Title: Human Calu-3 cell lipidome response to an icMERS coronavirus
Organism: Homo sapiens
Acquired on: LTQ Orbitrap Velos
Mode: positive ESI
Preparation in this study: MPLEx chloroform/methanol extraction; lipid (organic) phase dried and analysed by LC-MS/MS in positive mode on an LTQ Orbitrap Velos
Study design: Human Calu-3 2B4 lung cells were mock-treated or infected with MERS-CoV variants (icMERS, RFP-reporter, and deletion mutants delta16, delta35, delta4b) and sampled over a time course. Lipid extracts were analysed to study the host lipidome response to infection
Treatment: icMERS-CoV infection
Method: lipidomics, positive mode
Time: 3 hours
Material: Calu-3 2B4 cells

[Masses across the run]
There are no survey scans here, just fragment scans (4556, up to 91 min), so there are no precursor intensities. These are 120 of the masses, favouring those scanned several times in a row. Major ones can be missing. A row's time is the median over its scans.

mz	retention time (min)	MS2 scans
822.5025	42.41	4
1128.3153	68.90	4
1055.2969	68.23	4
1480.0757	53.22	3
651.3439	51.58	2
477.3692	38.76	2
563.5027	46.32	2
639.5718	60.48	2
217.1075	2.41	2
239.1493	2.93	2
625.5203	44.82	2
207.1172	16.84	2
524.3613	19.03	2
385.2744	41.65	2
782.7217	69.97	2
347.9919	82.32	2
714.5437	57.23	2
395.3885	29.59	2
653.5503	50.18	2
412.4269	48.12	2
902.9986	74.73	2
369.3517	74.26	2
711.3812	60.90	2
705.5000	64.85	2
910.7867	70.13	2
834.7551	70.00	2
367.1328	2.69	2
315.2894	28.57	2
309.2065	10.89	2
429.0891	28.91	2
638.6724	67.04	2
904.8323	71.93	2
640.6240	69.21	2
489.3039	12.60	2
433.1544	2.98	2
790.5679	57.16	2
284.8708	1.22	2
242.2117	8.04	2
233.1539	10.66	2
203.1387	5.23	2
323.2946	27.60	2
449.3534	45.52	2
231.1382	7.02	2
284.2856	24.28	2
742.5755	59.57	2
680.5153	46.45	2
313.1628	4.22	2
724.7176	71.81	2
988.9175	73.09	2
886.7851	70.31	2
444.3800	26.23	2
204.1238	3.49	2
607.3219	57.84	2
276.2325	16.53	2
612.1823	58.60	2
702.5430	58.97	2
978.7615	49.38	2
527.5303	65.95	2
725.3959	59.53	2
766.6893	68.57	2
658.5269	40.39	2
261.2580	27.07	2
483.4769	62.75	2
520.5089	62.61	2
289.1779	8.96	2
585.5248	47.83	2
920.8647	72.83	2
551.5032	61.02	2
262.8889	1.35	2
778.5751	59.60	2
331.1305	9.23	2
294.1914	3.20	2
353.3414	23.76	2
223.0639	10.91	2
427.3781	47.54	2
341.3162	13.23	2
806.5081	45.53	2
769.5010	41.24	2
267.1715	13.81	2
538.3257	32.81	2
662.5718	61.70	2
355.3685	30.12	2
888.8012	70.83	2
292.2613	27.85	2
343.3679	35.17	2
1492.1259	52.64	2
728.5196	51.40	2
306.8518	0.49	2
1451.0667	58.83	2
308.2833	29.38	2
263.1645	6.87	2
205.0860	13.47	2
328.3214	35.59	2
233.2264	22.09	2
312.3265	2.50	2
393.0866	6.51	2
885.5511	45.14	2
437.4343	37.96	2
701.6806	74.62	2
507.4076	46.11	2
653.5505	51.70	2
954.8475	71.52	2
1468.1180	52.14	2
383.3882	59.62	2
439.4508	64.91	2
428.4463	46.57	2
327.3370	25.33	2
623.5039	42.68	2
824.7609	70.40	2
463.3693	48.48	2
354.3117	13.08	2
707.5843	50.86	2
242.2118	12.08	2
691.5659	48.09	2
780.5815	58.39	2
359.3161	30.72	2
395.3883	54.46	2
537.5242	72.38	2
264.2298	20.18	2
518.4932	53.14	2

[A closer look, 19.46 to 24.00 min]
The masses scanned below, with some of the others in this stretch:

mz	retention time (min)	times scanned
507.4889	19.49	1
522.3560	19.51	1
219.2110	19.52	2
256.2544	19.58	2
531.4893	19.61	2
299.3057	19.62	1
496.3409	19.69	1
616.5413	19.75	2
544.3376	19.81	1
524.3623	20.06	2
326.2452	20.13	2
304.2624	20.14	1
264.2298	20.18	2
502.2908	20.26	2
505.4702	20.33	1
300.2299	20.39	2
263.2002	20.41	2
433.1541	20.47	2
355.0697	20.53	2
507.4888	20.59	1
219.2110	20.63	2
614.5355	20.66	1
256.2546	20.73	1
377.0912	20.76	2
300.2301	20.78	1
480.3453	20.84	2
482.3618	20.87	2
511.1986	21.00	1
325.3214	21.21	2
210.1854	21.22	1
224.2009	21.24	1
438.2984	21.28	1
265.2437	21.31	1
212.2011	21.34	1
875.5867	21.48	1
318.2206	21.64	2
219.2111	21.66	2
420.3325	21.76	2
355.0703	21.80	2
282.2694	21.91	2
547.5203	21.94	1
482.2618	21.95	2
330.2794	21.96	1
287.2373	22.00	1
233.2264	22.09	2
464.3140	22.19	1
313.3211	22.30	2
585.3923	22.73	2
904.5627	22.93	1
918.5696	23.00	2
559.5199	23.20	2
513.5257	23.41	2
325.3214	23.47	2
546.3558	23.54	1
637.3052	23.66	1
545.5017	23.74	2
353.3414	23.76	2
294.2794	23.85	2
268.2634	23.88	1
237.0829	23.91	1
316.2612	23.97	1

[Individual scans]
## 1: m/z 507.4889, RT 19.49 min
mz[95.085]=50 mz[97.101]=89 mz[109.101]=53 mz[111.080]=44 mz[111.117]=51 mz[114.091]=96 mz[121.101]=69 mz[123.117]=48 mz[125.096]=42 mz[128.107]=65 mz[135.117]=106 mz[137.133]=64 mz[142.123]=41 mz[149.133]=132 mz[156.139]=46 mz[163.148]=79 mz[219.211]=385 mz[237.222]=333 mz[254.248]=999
The ion is C32H63N2O2+.
Peaks: m/z 95.085 C7H11+; m/z 97.101 C7H13+; m/z 109.101 C8H13+; m/z 111.080 C7H11O+; m/z 111.117 C8H15+; m/z 114.091 C6H12NO+; m/z 121.101 C9H13+; m/z 123.117 C9H15+; m/z 125.096 C8H13O+; m/z 128.107 C7H14NO+; m/z 135.117 C10H15+; m/z 137.133 C10H17+; m/z 142.123 C8H16NO+; m/z 149.133 C11H17+; m/z 156.139 C9H18NO+; m/z 163.148 C12H19+; m/z 219.211 C16H27+; m/z 237.222 C16H29O+; m/z 254.248 C16H32NO+

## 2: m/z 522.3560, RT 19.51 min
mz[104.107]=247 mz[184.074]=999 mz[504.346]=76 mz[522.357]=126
Level 3: LPC 18:1 | C26H52NO7P | [M+H]+. Double-bond position and branching are not determined.
Peaks: m/z 104.107 C5H14NO+; m/z 184.074 C5H15NO4P+; m/z 504.346 C26H51NO6P+ (loss of H2O); m/z 522.357 C26H53NO7P+ precursor

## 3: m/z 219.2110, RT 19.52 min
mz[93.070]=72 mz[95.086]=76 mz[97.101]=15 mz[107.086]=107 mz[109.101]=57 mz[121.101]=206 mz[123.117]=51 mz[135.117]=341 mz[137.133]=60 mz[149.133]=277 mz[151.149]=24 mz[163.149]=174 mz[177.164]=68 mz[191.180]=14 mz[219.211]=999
The ion is C16H27+.
Peaks: m/z 93.070 C7H9+ (loss of C9H18); m/z 95.086 C7H11+ (loss of C9H16); m/z 97.101 C7H13+ (loss of C9H14); m/z 107.086 C8H11+ (loss of C8H16); m/z 109.101 C8H13+ (loss of C8H14); m/z 121.101 C9H13+ (loss of C7H14); m/z 123.117 C9H15+ (loss of C7H12); m/z 135.117 C10H15+ (loss of C6H12); m/z 137.133 C10H17+ (loss of C6H10); m/z 149.133 C11H17+ (loss of C5H10); m/z 151.149 C11H19+ (loss of C5H8); m/z 163.149 C12H19+ (loss of C4H8); m/z 177.164 C13H21+ (loss of C3H6); m/z 191.180 C14H23+ (loss of C2H4); m/z 219.211 C16H27+ precursor

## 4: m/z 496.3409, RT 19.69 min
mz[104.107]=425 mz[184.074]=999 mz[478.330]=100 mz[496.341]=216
LPC 16:0, C24H50NO7P, [M+H]+; lysophosphatidylcholine by its class-specific fragments. Branching and the place of the chain on the backbone are not determined.
Peaks: m/z 104.107 C5H14NO+; m/z 184.074 C5H15NO4P+; m/z 478.330 C24H49NO6P+ (loss of H2O); m/z 496.341 C24H51NO7P+ precursor

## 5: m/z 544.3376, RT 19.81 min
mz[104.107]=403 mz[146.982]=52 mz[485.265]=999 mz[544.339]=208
Likely formula C26H52NO7P ([M+Na]+, ion C26H52NNaO7P+).
Peaks: m/z 104.107 C5H14NO+; m/z 146.982 C2H5NaO4P+; m/z 485.265 C23H43NaO7P+ (loss of C3H9N); m/z 544.339 C26H52NNaO7P+ precursor

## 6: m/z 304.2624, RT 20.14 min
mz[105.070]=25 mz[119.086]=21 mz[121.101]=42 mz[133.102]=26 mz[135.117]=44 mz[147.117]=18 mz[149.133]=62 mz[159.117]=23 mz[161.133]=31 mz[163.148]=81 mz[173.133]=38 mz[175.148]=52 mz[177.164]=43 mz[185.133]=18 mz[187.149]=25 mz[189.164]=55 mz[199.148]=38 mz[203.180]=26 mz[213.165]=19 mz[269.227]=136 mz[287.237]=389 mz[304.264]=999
Tentative: FA 20:4 amide (C20H33NO, [M+H]+). The chain is known only by its carbons and double bonds.
Peaks: m/z 105.070 C8H9+ (loss of C12H25NO); m/z 119.086 C9H11+ (loss of C11H23NO); m/z 121.101 C9H13+ (loss of C11H21NO); m/z 133.102 C10H13+ (loss of C10H21NO); m/z 135.117 C10H15+ (loss of C10H19NO); m/z 147.117 C11H15+ (loss of C9H19NO); m/z 149.133 C11H17+ (loss of C9H17NO); m/z 159.117 C12H15+ (loss of C8H19NO); m/z 161.133 C12H17+ (loss of C8H17NO); m/z 163.148 C12H19+ (loss of C8H15NO); m/z 173.133 C13H17+ (loss of C7H17NO); m/z 175.148 C13H19+ (loss of C7H15NO); m/z 177.164 C13H21+ (loss of C7H13NO); m/z 187.149 C14H19+ (loss of C6H15NO); m/z 189.164 C14H21+ (loss of C6H13NO); m/z 203.180 C15H23+ (loss of C5H11NO); m/z 269.227 C20H29+ (loss of H2O + NH3); m/z 287.237 C20H31O+ (loss of NH3); m/z 304.264 C20H34NO+ precursor

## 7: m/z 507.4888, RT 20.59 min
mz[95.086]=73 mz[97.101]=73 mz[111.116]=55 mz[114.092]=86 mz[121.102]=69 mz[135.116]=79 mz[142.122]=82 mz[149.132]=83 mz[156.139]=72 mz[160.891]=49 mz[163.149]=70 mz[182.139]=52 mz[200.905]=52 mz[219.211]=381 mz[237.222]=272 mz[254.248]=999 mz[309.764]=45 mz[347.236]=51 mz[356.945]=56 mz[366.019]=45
The ion is C32H63N2O2+.
Peaks: m/z 95.086 C7H11+; m/z 97.101 C7H13+; m/z 111.116 C8H15+; m/z 114.092 C6H12NO+; m/z 121.102 C9H13+; m/z 135.116 C10H15+; m/z 142.122 C8H16NO+; m/z 149.132 C11H17+; m/z 156.139 C9H18NO+; m/z 163.149 C12H19+; m/z 219.211 C16H27+; m/z 237.222 C16H29O+; m/z 254.248 C16H32NO+

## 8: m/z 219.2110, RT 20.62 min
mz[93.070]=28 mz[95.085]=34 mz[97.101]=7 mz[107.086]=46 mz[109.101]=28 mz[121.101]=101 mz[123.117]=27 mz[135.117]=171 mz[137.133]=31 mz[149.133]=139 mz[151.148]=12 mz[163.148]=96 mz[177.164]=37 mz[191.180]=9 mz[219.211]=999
The ion is C16H27+.
Peaks: m/z 93.070 C7H9+ (loss of C9H18); m/z 95.085 C7H11+ (loss of C9H16); m/z 97.101 C7H13+ (loss of C9H14); m/z 107.086 C8H11+ (loss of C8H16); m/z 109.101 C8H13+ (loss of C8H14); m/z 121.101 C9H13+ (loss of C7H14); m/z 123.117 C9H15+ (loss of C7H12); m/z 135.117 C10H15+ (loss of C6H12); m/z 137.133 C10H17+ (loss of C6H10); m/z 149.133 C11H17+ (loss of C5H10); m/z 151.148 C11H19+ (loss of C5H8); m/z 163.148 C12H19+ (loss of C4H8); m/z 177.164 C13H21+ (loss of C3H6); m/z 191.180 C14H23+ (loss of C2H4); m/z 219.211 C16H27+ precursor

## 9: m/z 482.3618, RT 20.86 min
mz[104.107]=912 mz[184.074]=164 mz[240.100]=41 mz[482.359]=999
C24H52NO6P, seen as [M+H]+: LPC O-16:0. Branching and the place of the chain on the backbone are not determined. Compound class: ether lysophosphatidylcholine.
Peaks: m/z 104.107 C5H14NO+; m/z 184.074 C5H15NO4P+; m/z 240.100 C8H19NO5P+; m/z 482.359 C24H53NO6P+ precursor

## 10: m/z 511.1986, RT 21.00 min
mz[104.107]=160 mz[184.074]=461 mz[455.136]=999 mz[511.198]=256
Losses from the precursor: C4H8 to 455.136. By mass alone: 104.107 C5H14NO+.

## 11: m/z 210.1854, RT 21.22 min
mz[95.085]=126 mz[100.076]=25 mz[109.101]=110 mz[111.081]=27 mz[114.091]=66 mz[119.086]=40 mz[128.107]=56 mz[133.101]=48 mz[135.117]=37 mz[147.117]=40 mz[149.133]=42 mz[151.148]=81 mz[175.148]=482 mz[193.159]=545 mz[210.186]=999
The ion is C13H24NO+.
Peaks: m/z 95.085 C7H11+ (loss of C6H13NO); m/z 100.076 C5H10NO+ (loss of C8H14); m/z 109.101 C8H13+ (loss of C5H11NO); m/z 111.081 C7H11O+ (loss of C6H13N); m/z 114.091 C6H12NO+ (loss of C7H12); m/z 128.107 C7H14NO+ (loss of C6H10); m/z 133.101 C10H13+; m/z 135.117 C10H15+ (loss of C3H9NO); m/z 147.117 C11H15+; m/z 149.133 C11H17+ (loss of C2H7NO); m/z 151.148 C11H19+ (loss of C2H5NO); m/z 175.148 C13H19+ (loss of H2O + NH3); m/z 193.159 C13H21O+ (loss of NH3); m/z 210.186 C13H24NO+ precursor

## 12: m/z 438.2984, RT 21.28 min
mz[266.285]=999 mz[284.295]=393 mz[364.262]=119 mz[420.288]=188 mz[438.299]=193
Lipid LPE O-16:1 (C21H44NO6P, [M+H]+), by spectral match. Double-bond position and branching are not determined. Class: ether lysophosphatidylethanolamine.
Peaks: m/z 266.285 C18H36N+ (loss of C3H9O6P); m/z 284.295 C18H38NO+ (loss of C3H7O5P); m/z 364.262 C18H39NO4P+ (loss of C3H6O2); m/z 420.288 C21H43NO5P+ (loss of H2O); m/z 438.299 C21H45NO6P+ precursor

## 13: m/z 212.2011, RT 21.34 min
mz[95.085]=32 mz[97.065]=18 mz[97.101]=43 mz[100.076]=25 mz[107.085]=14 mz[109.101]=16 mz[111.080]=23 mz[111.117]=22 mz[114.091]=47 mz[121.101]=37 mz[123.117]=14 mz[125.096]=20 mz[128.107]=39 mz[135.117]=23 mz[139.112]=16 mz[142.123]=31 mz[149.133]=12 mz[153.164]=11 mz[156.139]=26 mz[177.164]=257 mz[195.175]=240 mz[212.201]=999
Level 3: related to the [M+H]+ ion of delta-Tridecalactone, CCCCCCCCC1CCCC(=O)O1, with +HN -O (-0.9840 Da). That gives C13H25NO ([M+H]+). Suggests O replaced by NH (such as acid to amide). Treat the relationship as a lead only.
Peaks: m/z 95.085 C7H11+ (loss of C6H15NO); m/z 97.101 C7H13+ (loss of C6H13NO); m/z 100.076 C5H10NO+ (loss of C8H16); m/z 107.085 C8H11+; m/z 109.101 C8H13+ (loss of C5H13NO); m/z 111.117 C8H15+ (loss of C5H11NO); m/z 114.091 C6H12NO+ (loss of C7H14); m/z 123.117 C9H15+ (loss of C4H11NO); m/z 125.096 C8H13O+ (loss of C5H13N); m/z 128.107 C7H14NO+ (loss of C6H12); m/z 135.117 C10H15+; m/z 139.112 C9H15O+ (loss of C4H11N); m/z 142.123 C8H16NO+ (loss of C5H10); m/z 149.133 C11H17+; m/z 156.139 C9H18NO+ (loss of C4H8); m/z 177.164 C13H21+ (loss of H2O + NH3); m/z 195.175 C13H23O+ (loss of NH3); m/z 212.201 C13H26NO+ precursor

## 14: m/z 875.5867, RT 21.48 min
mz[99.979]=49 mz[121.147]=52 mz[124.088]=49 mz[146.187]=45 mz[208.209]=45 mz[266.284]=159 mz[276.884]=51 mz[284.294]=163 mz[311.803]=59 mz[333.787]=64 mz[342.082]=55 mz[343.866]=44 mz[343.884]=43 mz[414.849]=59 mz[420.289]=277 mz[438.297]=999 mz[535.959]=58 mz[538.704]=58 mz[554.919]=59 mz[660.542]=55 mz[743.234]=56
Probably LPE O-16:1, C21H44NO6P, as [2M+H]+. This ion alone may not settle the call.
Peaks: m/z 266.284 C18H36N+; m/z 284.294 C18H38NO+; m/z 438.297 C21H45NO6P+

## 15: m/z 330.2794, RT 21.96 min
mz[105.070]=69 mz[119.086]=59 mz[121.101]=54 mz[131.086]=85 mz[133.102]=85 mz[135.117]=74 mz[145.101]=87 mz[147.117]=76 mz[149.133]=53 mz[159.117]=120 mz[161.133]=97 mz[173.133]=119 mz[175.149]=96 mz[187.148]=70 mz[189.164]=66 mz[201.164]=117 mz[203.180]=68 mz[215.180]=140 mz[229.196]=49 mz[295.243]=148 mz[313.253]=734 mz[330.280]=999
The ion is C22H36NO+.
Peaks: m/z 105.070 C8H9+; m/z 119.086 C9H11+; m/z 121.101 C9H13+; m/z 131.086 C10H11+ (loss of C12H25NO); m/z 133.102 C10H13+ (loss of C12H23NO); m/z 135.117 C10H15+ (loss of C12H21NO); m/z 145.101 C11H13+ (loss of C11H23NO); m/z 147.117 C11H15+ (loss of C11H21NO); m/z 149.133 C11H17+ (loss of C11H19NO); m/z 159.117 C12H15+ (loss of C10H21NO); m/z 161.133 C12H17+ (loss of C10H19NO); m/z 173.133 C13H17+ (loss of C9H19NO); m/z 175.149 C13H19+ (loss of C9H17NO); m/z 187.148 C14H19+ (loss of C8H17NO); m/z 189.164 C14H21+ (loss of C8H15NO); m/z 201.164 C15H21+ (loss of C7H15NO); m/z 203.180 C15H23+ (loss of C7H13NO); m/z 215.180 C16H23+ (loss of C6H13NO); m/z 229.196 C17H25+ (loss of C5H11NO); m/z 295.243 C22H31+ (loss of H2O + NH3); m/z 313.253 C22H33O+ (loss of NH3); m/z 330.280 C22H36NO+ precursor

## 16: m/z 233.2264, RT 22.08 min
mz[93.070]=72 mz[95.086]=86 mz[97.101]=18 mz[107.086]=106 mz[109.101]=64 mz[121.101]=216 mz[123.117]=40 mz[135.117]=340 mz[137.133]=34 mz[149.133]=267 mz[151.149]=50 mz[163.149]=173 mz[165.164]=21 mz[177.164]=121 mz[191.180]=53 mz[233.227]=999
The ion is C17H29+.
Peaks: m/z 93.070 C7H9+ (loss of C10H20); m/z 95.086 C7H11+ (loss of C10H18); m/z 97.101 C7H13+ (loss of C10H16); m/z 107.086 C8H11+ (loss of C9H18); m/z 109.101 C8H13+ (loss of C9H16); m/z 121.101 C9H13+ (loss of C8H16); m/z 123.117 C9H15+ (loss of C8H14); m/z 135.117 C10H15+ (loss of C7H14); m/z 137.133 C10H17+ (loss of C7H12); m/z 149.133 C11H17+ (loss of C6H12); m/z 151.149 C11H19+ (loss of C6H10); m/z 163.149 C12H19+ (loss of C5H10); m/z 165.164 C12H21+ (loss of C5H8); m/z 177.164 C13H21+ (loss of C4H8); m/z 191.180 C14H23+ (loss of C3H6); m/z 233.227 C17H29+ precursor

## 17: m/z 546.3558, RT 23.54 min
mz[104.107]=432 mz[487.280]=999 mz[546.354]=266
Probably LPC 18:0, C26H54NO7P, as [M+Na]+.
Peaks: m/z 104.107 C5H14NO+; m/z 487.280 C23H45NaO7P+ (loss of C3H9N); m/z 546.354 C26H54NNaO7P+ precursor

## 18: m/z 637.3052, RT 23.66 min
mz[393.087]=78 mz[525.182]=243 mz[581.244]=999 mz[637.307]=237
Losses from the precursor: C4H8 to 581.244. Ranked ion formulas (unconfirmed): C29H49O15+ 0.53. Top candidate: [M+H]+ of C29H48O15. Under C29H49O15+: assigned product ions: 581.244 C25H41O15+, 525.182 C21H33O15+, 393.087 C11H21O15+.

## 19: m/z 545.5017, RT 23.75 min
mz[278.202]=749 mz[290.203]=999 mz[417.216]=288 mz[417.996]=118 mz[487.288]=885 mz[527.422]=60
Tentative composition C33H66N2NaO2+. This ion alone may not settle the call.

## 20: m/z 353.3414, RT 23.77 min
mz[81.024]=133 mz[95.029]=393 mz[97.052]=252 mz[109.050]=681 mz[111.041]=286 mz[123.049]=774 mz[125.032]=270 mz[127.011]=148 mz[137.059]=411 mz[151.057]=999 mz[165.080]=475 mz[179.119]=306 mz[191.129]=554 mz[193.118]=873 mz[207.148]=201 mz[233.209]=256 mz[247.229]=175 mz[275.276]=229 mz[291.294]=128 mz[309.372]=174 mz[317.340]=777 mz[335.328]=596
The ion is C23H45O2+. This scan alone may not settle the call. Some main peaks are unassigned, so the spectrum may be mixed.

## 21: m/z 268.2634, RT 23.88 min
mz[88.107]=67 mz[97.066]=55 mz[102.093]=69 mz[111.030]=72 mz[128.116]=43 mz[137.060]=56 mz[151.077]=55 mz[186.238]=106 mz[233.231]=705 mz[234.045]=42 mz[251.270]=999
Tentative composition C17H34NO+. Possibly formed in the source.

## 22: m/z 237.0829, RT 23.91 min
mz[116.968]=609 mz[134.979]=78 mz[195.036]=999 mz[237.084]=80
Likely inorganic or metal-containing ion.

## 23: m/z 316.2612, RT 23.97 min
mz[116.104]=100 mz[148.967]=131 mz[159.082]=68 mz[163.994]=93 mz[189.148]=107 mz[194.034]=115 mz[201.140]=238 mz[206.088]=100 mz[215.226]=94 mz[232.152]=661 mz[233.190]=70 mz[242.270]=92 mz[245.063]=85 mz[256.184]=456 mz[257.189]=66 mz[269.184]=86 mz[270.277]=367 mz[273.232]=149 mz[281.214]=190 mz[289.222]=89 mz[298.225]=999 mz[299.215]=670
Tentative composition C19H35NNaO+. This ion alone may not settle the call.

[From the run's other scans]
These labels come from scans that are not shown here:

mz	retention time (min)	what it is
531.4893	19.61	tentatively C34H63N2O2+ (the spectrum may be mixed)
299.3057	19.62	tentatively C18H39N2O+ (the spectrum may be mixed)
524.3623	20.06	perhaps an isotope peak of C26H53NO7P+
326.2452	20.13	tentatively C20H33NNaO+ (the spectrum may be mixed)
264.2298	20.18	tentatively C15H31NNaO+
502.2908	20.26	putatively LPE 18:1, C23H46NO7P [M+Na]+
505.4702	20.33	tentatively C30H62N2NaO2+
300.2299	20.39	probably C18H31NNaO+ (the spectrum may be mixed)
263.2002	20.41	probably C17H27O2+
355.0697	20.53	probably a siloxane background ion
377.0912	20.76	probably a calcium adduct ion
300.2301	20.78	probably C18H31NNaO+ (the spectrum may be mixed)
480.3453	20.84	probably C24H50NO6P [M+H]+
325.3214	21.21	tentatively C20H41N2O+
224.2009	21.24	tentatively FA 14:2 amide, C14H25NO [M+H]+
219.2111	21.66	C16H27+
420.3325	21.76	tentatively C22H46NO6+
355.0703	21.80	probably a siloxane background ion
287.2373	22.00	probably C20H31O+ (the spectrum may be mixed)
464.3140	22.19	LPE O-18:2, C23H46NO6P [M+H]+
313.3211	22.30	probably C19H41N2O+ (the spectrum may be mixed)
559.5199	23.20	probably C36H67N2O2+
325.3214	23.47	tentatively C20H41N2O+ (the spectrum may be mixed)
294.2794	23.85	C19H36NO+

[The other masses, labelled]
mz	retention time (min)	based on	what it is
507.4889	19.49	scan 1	C32H63N2O2+
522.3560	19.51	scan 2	LPC 18:1, C26H52NO7P [M+H]+
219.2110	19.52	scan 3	C16H27+
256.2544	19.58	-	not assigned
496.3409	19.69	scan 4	LPC 16:0, C24H50NO7P [M+H]+
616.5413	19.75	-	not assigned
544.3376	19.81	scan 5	probably C26H52NO7P [M+Na]+
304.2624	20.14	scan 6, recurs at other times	tentatively FA 20:4 amide or an isomer, C20H33NO [M+H]+ (perhaps background, or a peak's tail)
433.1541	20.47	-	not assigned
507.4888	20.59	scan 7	C32H63N2O2+
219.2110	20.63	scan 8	C16H27+
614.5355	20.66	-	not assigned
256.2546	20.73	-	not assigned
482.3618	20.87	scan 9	putatively LPC O-16:0, C24H52NO6P [M+H]+
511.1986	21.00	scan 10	not assigned
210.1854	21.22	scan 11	C13H24NO+
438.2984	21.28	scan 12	putatively LPE O-16:1, C21H44NO6P [M+H]+
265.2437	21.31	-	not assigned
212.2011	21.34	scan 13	probably C13H25NO [M+H]+
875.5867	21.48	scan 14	likely LPE O-16:1, C21H44NO6P [2M+H]+
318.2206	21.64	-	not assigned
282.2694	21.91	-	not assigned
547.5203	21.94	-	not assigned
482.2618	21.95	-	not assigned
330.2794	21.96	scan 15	C22H36NO+
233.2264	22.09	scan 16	C17H29+
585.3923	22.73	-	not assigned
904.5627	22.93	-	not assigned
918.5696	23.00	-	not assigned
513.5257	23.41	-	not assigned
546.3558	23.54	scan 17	likely LPC 18:0, C26H54NO7P [M+Na]+
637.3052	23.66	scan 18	not assigned
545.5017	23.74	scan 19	tentatively C33H66N2NaO2+
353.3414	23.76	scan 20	probably C23H45O2+ (the spectrum may be mixed)
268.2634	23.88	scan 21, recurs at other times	tentatively C17H34NO+ (perhaps background, or a peak's tail)
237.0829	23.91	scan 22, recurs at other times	probably an inorganic or metal-containing ion (perhaps background, or a peak's tail)
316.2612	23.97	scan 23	tentatively C19H35NNaO+